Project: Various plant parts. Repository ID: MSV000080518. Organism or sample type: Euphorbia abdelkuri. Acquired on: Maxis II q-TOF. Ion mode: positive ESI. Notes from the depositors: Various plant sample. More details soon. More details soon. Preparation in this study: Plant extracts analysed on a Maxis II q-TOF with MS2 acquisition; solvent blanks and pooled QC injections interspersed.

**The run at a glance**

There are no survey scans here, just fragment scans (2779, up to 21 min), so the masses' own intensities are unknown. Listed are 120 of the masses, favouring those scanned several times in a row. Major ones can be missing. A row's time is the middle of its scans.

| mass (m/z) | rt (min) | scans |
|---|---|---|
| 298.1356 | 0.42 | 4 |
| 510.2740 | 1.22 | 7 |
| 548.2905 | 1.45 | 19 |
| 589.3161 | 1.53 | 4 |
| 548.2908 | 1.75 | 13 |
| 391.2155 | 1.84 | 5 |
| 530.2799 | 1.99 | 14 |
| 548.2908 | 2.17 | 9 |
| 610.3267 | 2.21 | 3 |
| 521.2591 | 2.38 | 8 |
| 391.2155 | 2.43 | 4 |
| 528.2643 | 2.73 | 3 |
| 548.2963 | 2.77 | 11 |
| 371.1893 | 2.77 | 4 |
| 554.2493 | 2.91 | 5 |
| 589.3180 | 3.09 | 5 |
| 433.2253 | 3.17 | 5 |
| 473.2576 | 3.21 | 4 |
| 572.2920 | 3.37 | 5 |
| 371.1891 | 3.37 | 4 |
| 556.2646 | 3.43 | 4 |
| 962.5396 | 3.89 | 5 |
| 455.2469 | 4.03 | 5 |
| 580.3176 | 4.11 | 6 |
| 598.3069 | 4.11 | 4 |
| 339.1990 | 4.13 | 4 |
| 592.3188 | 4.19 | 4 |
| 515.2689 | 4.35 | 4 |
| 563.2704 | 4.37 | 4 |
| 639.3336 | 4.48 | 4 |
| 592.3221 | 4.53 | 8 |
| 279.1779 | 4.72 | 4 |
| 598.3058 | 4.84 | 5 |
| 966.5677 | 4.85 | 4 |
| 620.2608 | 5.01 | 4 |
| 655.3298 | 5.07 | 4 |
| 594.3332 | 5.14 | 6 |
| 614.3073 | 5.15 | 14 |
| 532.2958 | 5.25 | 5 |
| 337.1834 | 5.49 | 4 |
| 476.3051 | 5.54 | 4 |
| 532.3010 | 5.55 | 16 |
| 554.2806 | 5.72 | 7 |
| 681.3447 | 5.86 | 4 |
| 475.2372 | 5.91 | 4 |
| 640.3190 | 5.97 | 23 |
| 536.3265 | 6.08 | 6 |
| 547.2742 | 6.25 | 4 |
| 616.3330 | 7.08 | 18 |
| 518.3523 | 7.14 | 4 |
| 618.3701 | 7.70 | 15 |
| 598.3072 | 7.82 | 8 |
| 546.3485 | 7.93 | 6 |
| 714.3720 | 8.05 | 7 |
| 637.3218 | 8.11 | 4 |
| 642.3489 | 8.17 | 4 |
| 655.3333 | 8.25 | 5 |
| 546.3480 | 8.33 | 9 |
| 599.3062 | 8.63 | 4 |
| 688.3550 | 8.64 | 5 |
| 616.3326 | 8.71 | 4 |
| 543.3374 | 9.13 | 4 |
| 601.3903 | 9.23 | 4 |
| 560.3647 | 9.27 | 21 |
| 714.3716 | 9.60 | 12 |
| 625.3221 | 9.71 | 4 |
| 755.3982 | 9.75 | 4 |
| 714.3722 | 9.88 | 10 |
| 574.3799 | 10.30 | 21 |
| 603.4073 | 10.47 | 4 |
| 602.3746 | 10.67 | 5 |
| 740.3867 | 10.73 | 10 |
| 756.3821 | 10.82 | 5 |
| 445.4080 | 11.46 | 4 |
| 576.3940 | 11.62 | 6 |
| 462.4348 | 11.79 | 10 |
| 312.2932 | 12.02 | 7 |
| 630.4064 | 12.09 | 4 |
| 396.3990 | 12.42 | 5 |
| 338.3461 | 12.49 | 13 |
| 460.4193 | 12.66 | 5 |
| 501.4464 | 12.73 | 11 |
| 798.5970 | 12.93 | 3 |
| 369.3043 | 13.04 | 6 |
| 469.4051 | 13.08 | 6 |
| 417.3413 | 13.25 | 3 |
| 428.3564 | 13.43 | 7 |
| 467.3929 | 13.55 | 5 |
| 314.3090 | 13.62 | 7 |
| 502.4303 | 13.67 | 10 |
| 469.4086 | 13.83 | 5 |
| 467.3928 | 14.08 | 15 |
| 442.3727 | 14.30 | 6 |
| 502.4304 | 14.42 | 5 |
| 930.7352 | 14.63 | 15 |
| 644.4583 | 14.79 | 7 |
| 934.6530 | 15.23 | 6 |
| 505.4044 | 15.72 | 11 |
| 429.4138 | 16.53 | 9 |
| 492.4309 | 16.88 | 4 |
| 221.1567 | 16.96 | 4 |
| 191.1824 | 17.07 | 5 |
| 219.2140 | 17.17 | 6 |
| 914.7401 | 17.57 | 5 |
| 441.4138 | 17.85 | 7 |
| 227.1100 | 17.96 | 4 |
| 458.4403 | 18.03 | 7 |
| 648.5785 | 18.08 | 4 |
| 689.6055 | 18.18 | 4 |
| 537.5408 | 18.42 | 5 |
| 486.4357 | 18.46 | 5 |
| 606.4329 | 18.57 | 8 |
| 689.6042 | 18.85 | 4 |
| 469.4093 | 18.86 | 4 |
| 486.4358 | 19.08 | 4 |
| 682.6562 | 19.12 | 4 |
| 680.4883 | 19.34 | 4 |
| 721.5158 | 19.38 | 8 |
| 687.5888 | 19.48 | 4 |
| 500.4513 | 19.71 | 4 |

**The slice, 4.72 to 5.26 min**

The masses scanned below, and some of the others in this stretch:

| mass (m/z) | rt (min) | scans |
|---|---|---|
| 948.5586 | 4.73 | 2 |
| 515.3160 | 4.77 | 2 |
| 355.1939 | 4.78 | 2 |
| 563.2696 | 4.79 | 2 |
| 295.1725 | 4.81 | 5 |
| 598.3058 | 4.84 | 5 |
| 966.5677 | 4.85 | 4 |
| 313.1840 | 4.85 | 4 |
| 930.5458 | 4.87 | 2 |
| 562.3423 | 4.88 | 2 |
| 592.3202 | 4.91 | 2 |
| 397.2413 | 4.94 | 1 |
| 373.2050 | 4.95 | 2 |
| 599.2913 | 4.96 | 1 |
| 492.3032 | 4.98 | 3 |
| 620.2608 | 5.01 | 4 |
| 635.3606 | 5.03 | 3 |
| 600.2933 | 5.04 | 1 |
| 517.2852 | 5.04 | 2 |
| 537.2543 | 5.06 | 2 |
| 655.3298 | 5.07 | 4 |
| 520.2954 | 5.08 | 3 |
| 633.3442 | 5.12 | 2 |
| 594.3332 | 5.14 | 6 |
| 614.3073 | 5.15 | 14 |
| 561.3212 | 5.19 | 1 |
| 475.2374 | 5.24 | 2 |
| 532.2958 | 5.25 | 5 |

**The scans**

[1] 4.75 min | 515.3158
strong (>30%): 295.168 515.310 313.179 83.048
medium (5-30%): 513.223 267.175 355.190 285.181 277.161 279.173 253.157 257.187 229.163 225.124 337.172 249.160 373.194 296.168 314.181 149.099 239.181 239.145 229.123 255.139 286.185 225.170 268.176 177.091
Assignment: Tentative formulas, best first: C26H47N2O6S+ 0.17. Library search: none.

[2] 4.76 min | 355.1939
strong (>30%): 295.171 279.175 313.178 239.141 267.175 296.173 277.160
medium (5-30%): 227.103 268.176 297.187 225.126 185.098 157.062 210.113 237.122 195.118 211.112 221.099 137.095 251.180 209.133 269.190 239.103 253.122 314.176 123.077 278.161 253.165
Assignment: Ion formula C22H27O4+; adduct and structure open. A better scan would help confirm this.
Peaks: 137.095 = C9H13O+ | 195.118 = C15H15+ | 209.133 = C16H17+ | 211.112 = C15H15O+ | 225.126 = C16H17O+ | 239.141 = C17H19O+ | 251.180 = C19H23+ | 253.122 = C17H17O2+ | 267.175 = C19H23O+ loss of C3H4O3 | 269.190 = C19H25O+ loss of C3H2O3 | 277.160 = C20H21O+ loss of C2H6O3 | 279.175 = C20H23O+ loss of C2H4O3 | 297.187 = C20H25O2+ loss of C2H2O2

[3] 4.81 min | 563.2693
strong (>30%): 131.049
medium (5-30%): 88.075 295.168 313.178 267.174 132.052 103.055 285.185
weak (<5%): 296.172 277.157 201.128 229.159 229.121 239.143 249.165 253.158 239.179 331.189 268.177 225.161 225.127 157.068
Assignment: Ion formula C33H39O8+; adduct and structure open.
Peaks: 103.055 = C8H7+ | 131.049 = C9H7O+ | 267.174 = C19H23O+ | 277.157 = C20H21O+ | 285.185 = C19H25O2+

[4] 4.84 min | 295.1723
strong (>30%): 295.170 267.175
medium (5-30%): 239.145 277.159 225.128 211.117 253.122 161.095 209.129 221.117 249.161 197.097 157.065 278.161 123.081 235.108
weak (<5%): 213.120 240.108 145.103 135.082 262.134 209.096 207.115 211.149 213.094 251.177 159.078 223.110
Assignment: Tentative composition C20H23O2+. A better scan would help confirm this.
Peaks: 123.081 = C8H11O+ | 157.065 = C11H9O+ | 159.078 = C11H11O+ | 161.095 = C11H13O+ | 197.097 = C14H13O+ loss of C6H10O | 207.115 = C16H15+ loss of C4H8O2 | 209.096 = C15H13O+ loss of C5H10O | 211.149 = C16H19+ loss of C4H4O2 | 223.110 = C16H15O+ loss of C4H8O | 225.128 = C16H17O+ loss of C4H6O | 239.145 = C17H19O+ loss of C3H4O | 249.161 = C19H21+ loss of CH2O2 | 251.177 = C19H23+ loss of CO2 | 253.122 = C17H17O2+ loss of C3H6 | 267.175 = C19H23O+ loss of CO | 277.159 = C20H21O+ loss of H2O

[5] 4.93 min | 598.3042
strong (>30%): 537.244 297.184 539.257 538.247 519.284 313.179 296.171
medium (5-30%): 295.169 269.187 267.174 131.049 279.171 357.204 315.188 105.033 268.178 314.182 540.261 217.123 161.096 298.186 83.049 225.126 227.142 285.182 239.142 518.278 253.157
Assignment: Tentative composition C33H44NO9+. A better scan would help confirm this.
Peaks: 83.049 = C5H7O+ | 105.033 = C7H5O+ | 131.049 = C9H7O+ | 161.096 = C11H13O+ | 217.123 = C14H17O2+ | 225.126 = C16H17O+ | 227.142 = C16H19O+ | 239.142 = C17H19O+ | 253.157 = C18H21O+ | 267.174 = C19H23O+ | 269.187 = C19H25O+ | 279.171 = C20H23O+ | 285.182 = C19H25O2+ | 296.171 = C12H26NO7+ | 297.184 = C20H25O2+ | 314.182 = C12H28NO8+ | 357.204 = C22H29O4+ | 518.278 = C28H40NO8+ loss of C5H4O | 537.244 = C31H37O8+ loss of C2H7NO | 539.257 = C31H39O8+ loss of C2H5NO

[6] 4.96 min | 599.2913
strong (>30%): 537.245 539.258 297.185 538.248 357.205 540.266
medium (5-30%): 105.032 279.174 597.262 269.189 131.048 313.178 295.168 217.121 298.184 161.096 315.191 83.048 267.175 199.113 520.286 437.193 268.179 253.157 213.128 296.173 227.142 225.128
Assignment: Tentative composition C33H43O10+. This ion alone may not settle the call.
Peaks: 83.048 = C5H7O+ | 105.032 = C7H5O+ | 131.048 = C9H7O+ | 161.096 = C11H13O+ | 199.113 = C14H15O+ | 213.128 = C15H17O+ | 217.121 = C14H17O2+ | 225.128 = C16H17O+ | 227.142 = C16H19O+ | 253.157 = C18H21O+ | 267.175 = C19H23O+ | 269.189 = C19H25O+ | 279.174 = C20H23O+ | 297.185 = C20H25O2+ | 315.191 = C20H27O3+ | 357.205 = C22H29O4+ | 437.193 = C26H29O6+ | 537.245 = C31H37O8+ loss of C2H6O2 | 539.258 = C31H39O8+ loss of C2H4O2

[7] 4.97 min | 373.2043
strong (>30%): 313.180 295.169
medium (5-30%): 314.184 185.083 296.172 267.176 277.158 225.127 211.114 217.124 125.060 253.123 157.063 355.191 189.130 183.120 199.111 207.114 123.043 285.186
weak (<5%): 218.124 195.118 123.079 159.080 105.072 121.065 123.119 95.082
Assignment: Ion formula C22H29O5+; adduct and structure open.
Peaks: 123.043 = C7H7O2+ | 123.079 = C8H11O+ | 125.060 = C7H9O2+ | 157.063 = C11H9O+ | 159.080 = C11H11O+ | 195.118 = C15H15+ | 199.111 = C14H15O+ | 207.114 = C16H15+ | 217.124 = C14H17O2+ | 225.127 = C16H17O+ | 253.123 = C17H17O2+ | 267.176 = C19H23O+ | 277.158 = C20H21O+ | 285.186 = C19H25O2+ loss of C3H4O3 | 355.191 = C22H27O4+ loss of H2O

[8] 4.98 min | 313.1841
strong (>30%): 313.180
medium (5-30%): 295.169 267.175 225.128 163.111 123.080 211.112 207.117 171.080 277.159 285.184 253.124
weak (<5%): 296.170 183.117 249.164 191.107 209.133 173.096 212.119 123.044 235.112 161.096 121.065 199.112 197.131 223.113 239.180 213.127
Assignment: Tentative composition C20H25O3+.
Peaks: 121.065 = C8H9O+ | 123.044 = C7H7O2+ | 123.080 = C8H11O+ | 161.096 = C11H13O+ | 163.111 = C11H15O+ | 171.080 = C12H11O+ | 173.096 = C12H13O+ | 183.117 = C14H15+ | 191.107 = C12H15O2+ | 197.131 = C15H17+ | 199.112 = C14H15O+ | 207.117 = C16H15+ | 209.133 = C16H17+ | 211.112 = C15H15O+ | 213.127 = C15H17O+ | 223.113 = C16H15O+ loss of C4H10O2 | 225.128 = C16H17O+ loss of C4H8O2 | 235.112 = C17H15O+ | 239.180 = C18H23+ loss of C2H2O3 | 249.164 = C19H21+ loss of CH2O2 + H2O | 253.124 = C17H17O2+ loss of C3H8O | 267.175 = C19H23O+ loss of CH2O2 | 277.159 = C20H21O+ loss of 2 H2O | 285.184 = C19H25O2+ loss of CO

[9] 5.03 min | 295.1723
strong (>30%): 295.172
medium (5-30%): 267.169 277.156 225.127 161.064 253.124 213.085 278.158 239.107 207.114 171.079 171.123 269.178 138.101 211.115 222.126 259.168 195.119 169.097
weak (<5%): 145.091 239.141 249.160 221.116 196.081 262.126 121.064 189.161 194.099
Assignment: Tentative composition C20H23O2+. A better scan would help confirm this.

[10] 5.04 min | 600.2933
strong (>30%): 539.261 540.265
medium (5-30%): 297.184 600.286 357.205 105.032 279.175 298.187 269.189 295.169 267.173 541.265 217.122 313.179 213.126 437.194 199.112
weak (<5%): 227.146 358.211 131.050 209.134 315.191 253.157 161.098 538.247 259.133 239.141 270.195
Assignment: Tentative formulas, best first: C29H47NO10P+ 0.22. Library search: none.

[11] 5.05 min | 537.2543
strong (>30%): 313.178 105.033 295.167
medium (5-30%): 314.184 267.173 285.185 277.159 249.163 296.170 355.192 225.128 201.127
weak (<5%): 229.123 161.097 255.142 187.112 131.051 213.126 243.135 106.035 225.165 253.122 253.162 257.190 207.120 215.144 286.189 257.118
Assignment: Ion formula C31H37O8+; adduct and structure open. A better scan would help confirm this.
Peaks: 105.033 = C7H5O+ | 161.097 = C11H13O+ | 201.127 = C14H17O+ | 225.128 = C16H17O+ | 229.123 = C15H17O2+ | 249.163 = C19H21+ | 267.173 = C19H23O+ | 277.159 = C20H21O+ | 285.185 = C19H25O2+ | 355.192 = C22H27O4+

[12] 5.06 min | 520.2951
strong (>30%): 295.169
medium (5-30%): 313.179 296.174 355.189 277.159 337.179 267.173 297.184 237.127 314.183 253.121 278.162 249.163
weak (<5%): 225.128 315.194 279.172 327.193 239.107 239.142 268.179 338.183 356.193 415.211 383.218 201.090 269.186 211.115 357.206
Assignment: Ion C28H42NO8+, likely [M+NH4]+ of C28H38O8; structure open. Likely class: Prenol lipids.
Peaks: 225.128 = C16H17O+ | 237.127 = C17H17O+ | 239.107 = C16H15O2+ | 249.163 = C19H21+ | 253.121 = C17H17O2+ | 267.173 = C19H23O+ | 277.159 = C20H21O+ | 279.172 = C20H23O+ | 297.184 = C20H25O2+ | 315.194 = C20H27O3+ | 327.193 = C21H27O3+ | 355.189 = C22H27O4+

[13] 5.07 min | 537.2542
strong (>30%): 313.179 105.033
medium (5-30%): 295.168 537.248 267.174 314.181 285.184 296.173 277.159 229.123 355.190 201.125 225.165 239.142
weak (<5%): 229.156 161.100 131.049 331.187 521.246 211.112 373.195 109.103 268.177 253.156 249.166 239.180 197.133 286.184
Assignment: Ion formula C31H37O8+; adduct and structure open.
Peaks: 105.033 = C7H5O+ | 131.049 = C9H7O+ | 201.125 = C14H17O+ | 211.112 = C15H15O+ | 225.165 = C17H21+ | 229.123 = C15H17O2+ | 229.156 = C16H21O+ | 239.142 = C17H19O+ | 267.174 = C19H23O+ | 277.159 = C20H21O+ | 285.184 = C19H25O2+ | 331.187 = C20H27O4+ | 355.190 = C22H27O4+ | 373.195 = C29H25+ | 537.248 = precursor

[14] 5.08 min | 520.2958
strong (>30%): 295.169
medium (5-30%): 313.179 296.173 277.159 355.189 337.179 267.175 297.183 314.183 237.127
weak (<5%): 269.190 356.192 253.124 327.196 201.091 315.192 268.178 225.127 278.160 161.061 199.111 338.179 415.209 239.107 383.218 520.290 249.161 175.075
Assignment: Ion C28H42NO8+, likely [M+NH4]+ of C28H38O8; structure open. Likely class: Prenol lipids.
Peaks: 201.091 = C13H13O2+ | 237.127 = C17H17O+ | 253.124 = C17H17O2+ | 267.175 = C19H23O+ | 269.190 = C19H25O+ | 277.159 = C20H21O+ | 297.183 = C20H25O2+ | 315.192 = C20H27O3+ | 327.196 = C21H27O3+ | 355.189 = C22H27O4+ | 520.290 = precursor

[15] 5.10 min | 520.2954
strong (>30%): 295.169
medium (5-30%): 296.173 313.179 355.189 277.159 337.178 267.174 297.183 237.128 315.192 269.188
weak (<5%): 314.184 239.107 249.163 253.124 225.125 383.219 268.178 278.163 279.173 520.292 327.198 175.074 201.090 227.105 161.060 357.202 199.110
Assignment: Ion C28H42NO8+, likely [M+NH4]+ of C28H38O8; structure open. Likely class: Prenol lipids.
Peaks: 225.125 = C16H17O+ | 237.128 = C17H17O+ | 239.107 = C16H15O2+ | 249.163 = C19H21+ | 253.124 = C17H17O2+ | 267.174 = C19H23O+ | 269.188 = C19H25O+ | 277.159 = C20H21O+ | 297.183 = C20H25O2+ | 315.192 = C20H27O3+ | 355.189 = C22H27O4+ | 520.292 = precursor

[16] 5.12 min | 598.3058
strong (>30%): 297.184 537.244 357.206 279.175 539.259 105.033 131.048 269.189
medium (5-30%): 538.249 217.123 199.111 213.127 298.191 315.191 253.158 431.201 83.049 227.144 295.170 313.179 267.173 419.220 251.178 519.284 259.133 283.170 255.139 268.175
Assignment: [M+NH4]+ of C33H40O9; probably Euphorbia factor L7b, CC(=O)OCC1=CCC2C(C=C(C)C(=O)C3(OC(C)=O)CC(C)C(OC(=O)c4ccccc4)C3C1OC(C)=O)C2(C)C or a near isomer.
Peaks: 83.049 = C5H7O+ | 105.033 = C7H5O+ | 131.048 = C9H7O+ | 199.111 = C14H15O+ | 213.127 = C15H17O+ | 217.123 = C14H17O2+ | 227.144 = C16H19O+ | 251.178 = C19H23+ | 253.158 = C18H21O+ | 255.139 = C17H19O2+ | 259.133 = C16H19O3+ | 267.173 = C19H23O+ | 268.175 = C11H26NO6+ | 269.189 = C19H25O+ | 279.175 = C20H23O+ | 283.170 = C19H23O2+ | 297.184 = C20H25O2+ | 357.206 = C22H29O4+ | 419.220 = C27H31O4+ | 431.201 = C24H31O7+ | 537.244 = C31H37O8+ loss of C2H7NO | 539.259 = C31H39O8+ loss of C2H5NO

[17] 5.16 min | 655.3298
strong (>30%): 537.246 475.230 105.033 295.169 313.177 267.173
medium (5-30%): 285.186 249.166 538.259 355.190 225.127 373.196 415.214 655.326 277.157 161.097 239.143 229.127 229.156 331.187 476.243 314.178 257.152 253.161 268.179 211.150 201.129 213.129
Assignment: Tentative formulas, best first: C33H51O13+ 0.20; C40H47O8+ 0.12. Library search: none.

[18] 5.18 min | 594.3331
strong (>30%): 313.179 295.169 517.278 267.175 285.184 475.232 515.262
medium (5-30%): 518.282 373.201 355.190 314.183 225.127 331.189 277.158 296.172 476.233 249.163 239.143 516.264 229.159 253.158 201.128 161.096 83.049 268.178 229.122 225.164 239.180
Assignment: Tentative composition C31H48NO10+. This ion alone may not settle the call.
Peaks: 83.049 = C5H7O+ | 161.096 = C11H13O+ | 201.128 = C14H17O+ | 225.127 = C16H17O+ | 225.164 = C17H21+ | 229.122 = C15H17O2+ | 229.159 = C16H21O+ | 239.143 = C17H19O+ | 239.180 = C18H23+ | 249.163 = C19H21+ | 253.158 = C18H21O+ | 267.175 = C19H23O+ | 277.158 = C20H21O+ | 285.184 = C19H25O2+ | 331.189 = C20H27O4+ | 355.190 = C22H27O4+ | 373.201 = C22H29O5+ | 475.232 = C26H35O8+ | 515.262 = C29H39O8+ | 517.278 = C29H41O8+ loss of C2H7NO2

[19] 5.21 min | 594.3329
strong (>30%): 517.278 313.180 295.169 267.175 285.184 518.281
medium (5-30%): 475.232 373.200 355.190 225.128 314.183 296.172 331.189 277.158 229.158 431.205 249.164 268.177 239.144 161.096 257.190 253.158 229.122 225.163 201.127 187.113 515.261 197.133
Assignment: Tentative composition C31H48NO10+. A better scan would help confirm this.
Peaks: 161.096 = C11H13O+ | 187.113 = C13H15O+ | 197.133 = C15H17+ | 201.127 = C14H17O+ | 225.128 = C16H17O+ | 225.163 = C17H21+ | 229.122 = C15H17O2+ | 229.158 = C16H21O+ | 239.144 = C17H19O+ | 249.164 = C19H21+ | 253.158 = C18H21O+ | 257.190 = C18H25O+ | 267.175 = C19H23O+ | 277.158 = C20H21O+ | 285.184 = C19H25O2+ | 331.189 = C20H27O4+ | 355.190 = C22H27O4+ | 373.200 = C22H29O5+ | 431.205 = C24H31O7+ | 475.232 = C26H35O8+ | 515.261 = C29H39O8+ | 517.278 = C29H41O8+ loss of C2H7NO2

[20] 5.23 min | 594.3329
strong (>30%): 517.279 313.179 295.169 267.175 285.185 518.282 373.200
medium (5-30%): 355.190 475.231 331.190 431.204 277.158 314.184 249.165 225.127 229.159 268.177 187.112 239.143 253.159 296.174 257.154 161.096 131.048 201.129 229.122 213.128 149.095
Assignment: Tentative composition C31H48NO10+. A better scan would help confirm this.
Peaks: 131.048 = C9H7O+ | 149.095 = C10H13O+ | 161.096 = C11H13O+ | 187.112 = C13H15O+ | 201.129 = C14H17O+ | 213.128 = C15H17O+ | 225.127 = C16H17O+ | 229.122 = C15H17O2+ | 229.159 = C16H21O+ | 239.143 = C17H19O+ | 249.165 = C19H21+ | 253.159 = C18H21O+ | 257.154 = C17H21O2+ | 267.175 = C19H23O+ | 277.158 = C20H21O+ | 285.185 = C19H25O2+ | 331.190 = C20H27O4+ | 355.190 = C22H27O4+ | 373.200 = C22H29O5+ | 431.204 = C24H31O7+ | 475.231 = C26H35O8+ | 517.279 = C29H41O8+ loss of C2H7NO2

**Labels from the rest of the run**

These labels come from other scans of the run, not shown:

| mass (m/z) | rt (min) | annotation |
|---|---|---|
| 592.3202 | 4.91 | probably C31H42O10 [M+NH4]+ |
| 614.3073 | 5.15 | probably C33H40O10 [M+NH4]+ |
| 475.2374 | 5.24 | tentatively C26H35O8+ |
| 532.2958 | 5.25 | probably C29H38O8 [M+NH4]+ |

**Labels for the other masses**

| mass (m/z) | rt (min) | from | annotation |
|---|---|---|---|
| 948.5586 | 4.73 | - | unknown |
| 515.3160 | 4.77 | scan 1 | unknown |
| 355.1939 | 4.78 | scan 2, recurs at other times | probably C22H27O4+ (perhaps background, or a peak's tail) |
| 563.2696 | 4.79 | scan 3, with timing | probably [M+H-H2O]+ of the molecule that gives 598.3058 (likely Euphorbia factor L7b or an isomer) |
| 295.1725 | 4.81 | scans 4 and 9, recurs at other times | tentatively C20H23O2+ (perhaps background, or a peak's tail) |
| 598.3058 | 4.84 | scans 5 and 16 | likely Euphorbia factor L7b or an isomer, C33H40O9 [M+NH4]+ |
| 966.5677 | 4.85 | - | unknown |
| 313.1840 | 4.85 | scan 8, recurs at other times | tentatively C20H25O3+ (perhaps background, or a peak's tail) |
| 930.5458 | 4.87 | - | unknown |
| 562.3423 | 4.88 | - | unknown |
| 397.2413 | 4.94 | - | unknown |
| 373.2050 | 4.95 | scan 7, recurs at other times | C22H29O5+ (perhaps background, or a peak's tail) |
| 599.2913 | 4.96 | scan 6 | tentatively C33H43O10+ |
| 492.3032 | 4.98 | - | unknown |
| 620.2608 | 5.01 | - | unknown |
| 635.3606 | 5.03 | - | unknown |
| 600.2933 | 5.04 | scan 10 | unknown |
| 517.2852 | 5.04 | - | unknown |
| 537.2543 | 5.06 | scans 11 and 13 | probably C31H37O8+ |
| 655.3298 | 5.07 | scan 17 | unknown |
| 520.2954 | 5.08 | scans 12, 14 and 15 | probably C28H38O8 [M+NH4]+ |
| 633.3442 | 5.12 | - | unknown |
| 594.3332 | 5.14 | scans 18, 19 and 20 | tentatively C31H48NO10+ |
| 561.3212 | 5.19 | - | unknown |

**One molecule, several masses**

- At 4.84 min, 2 masses probably come from one molecule, likely Euphorbia factor L7b or an isomer (C33H40O9): 598.3058 [M+NH4]+ and 563.2696 [M+H-H2O]+.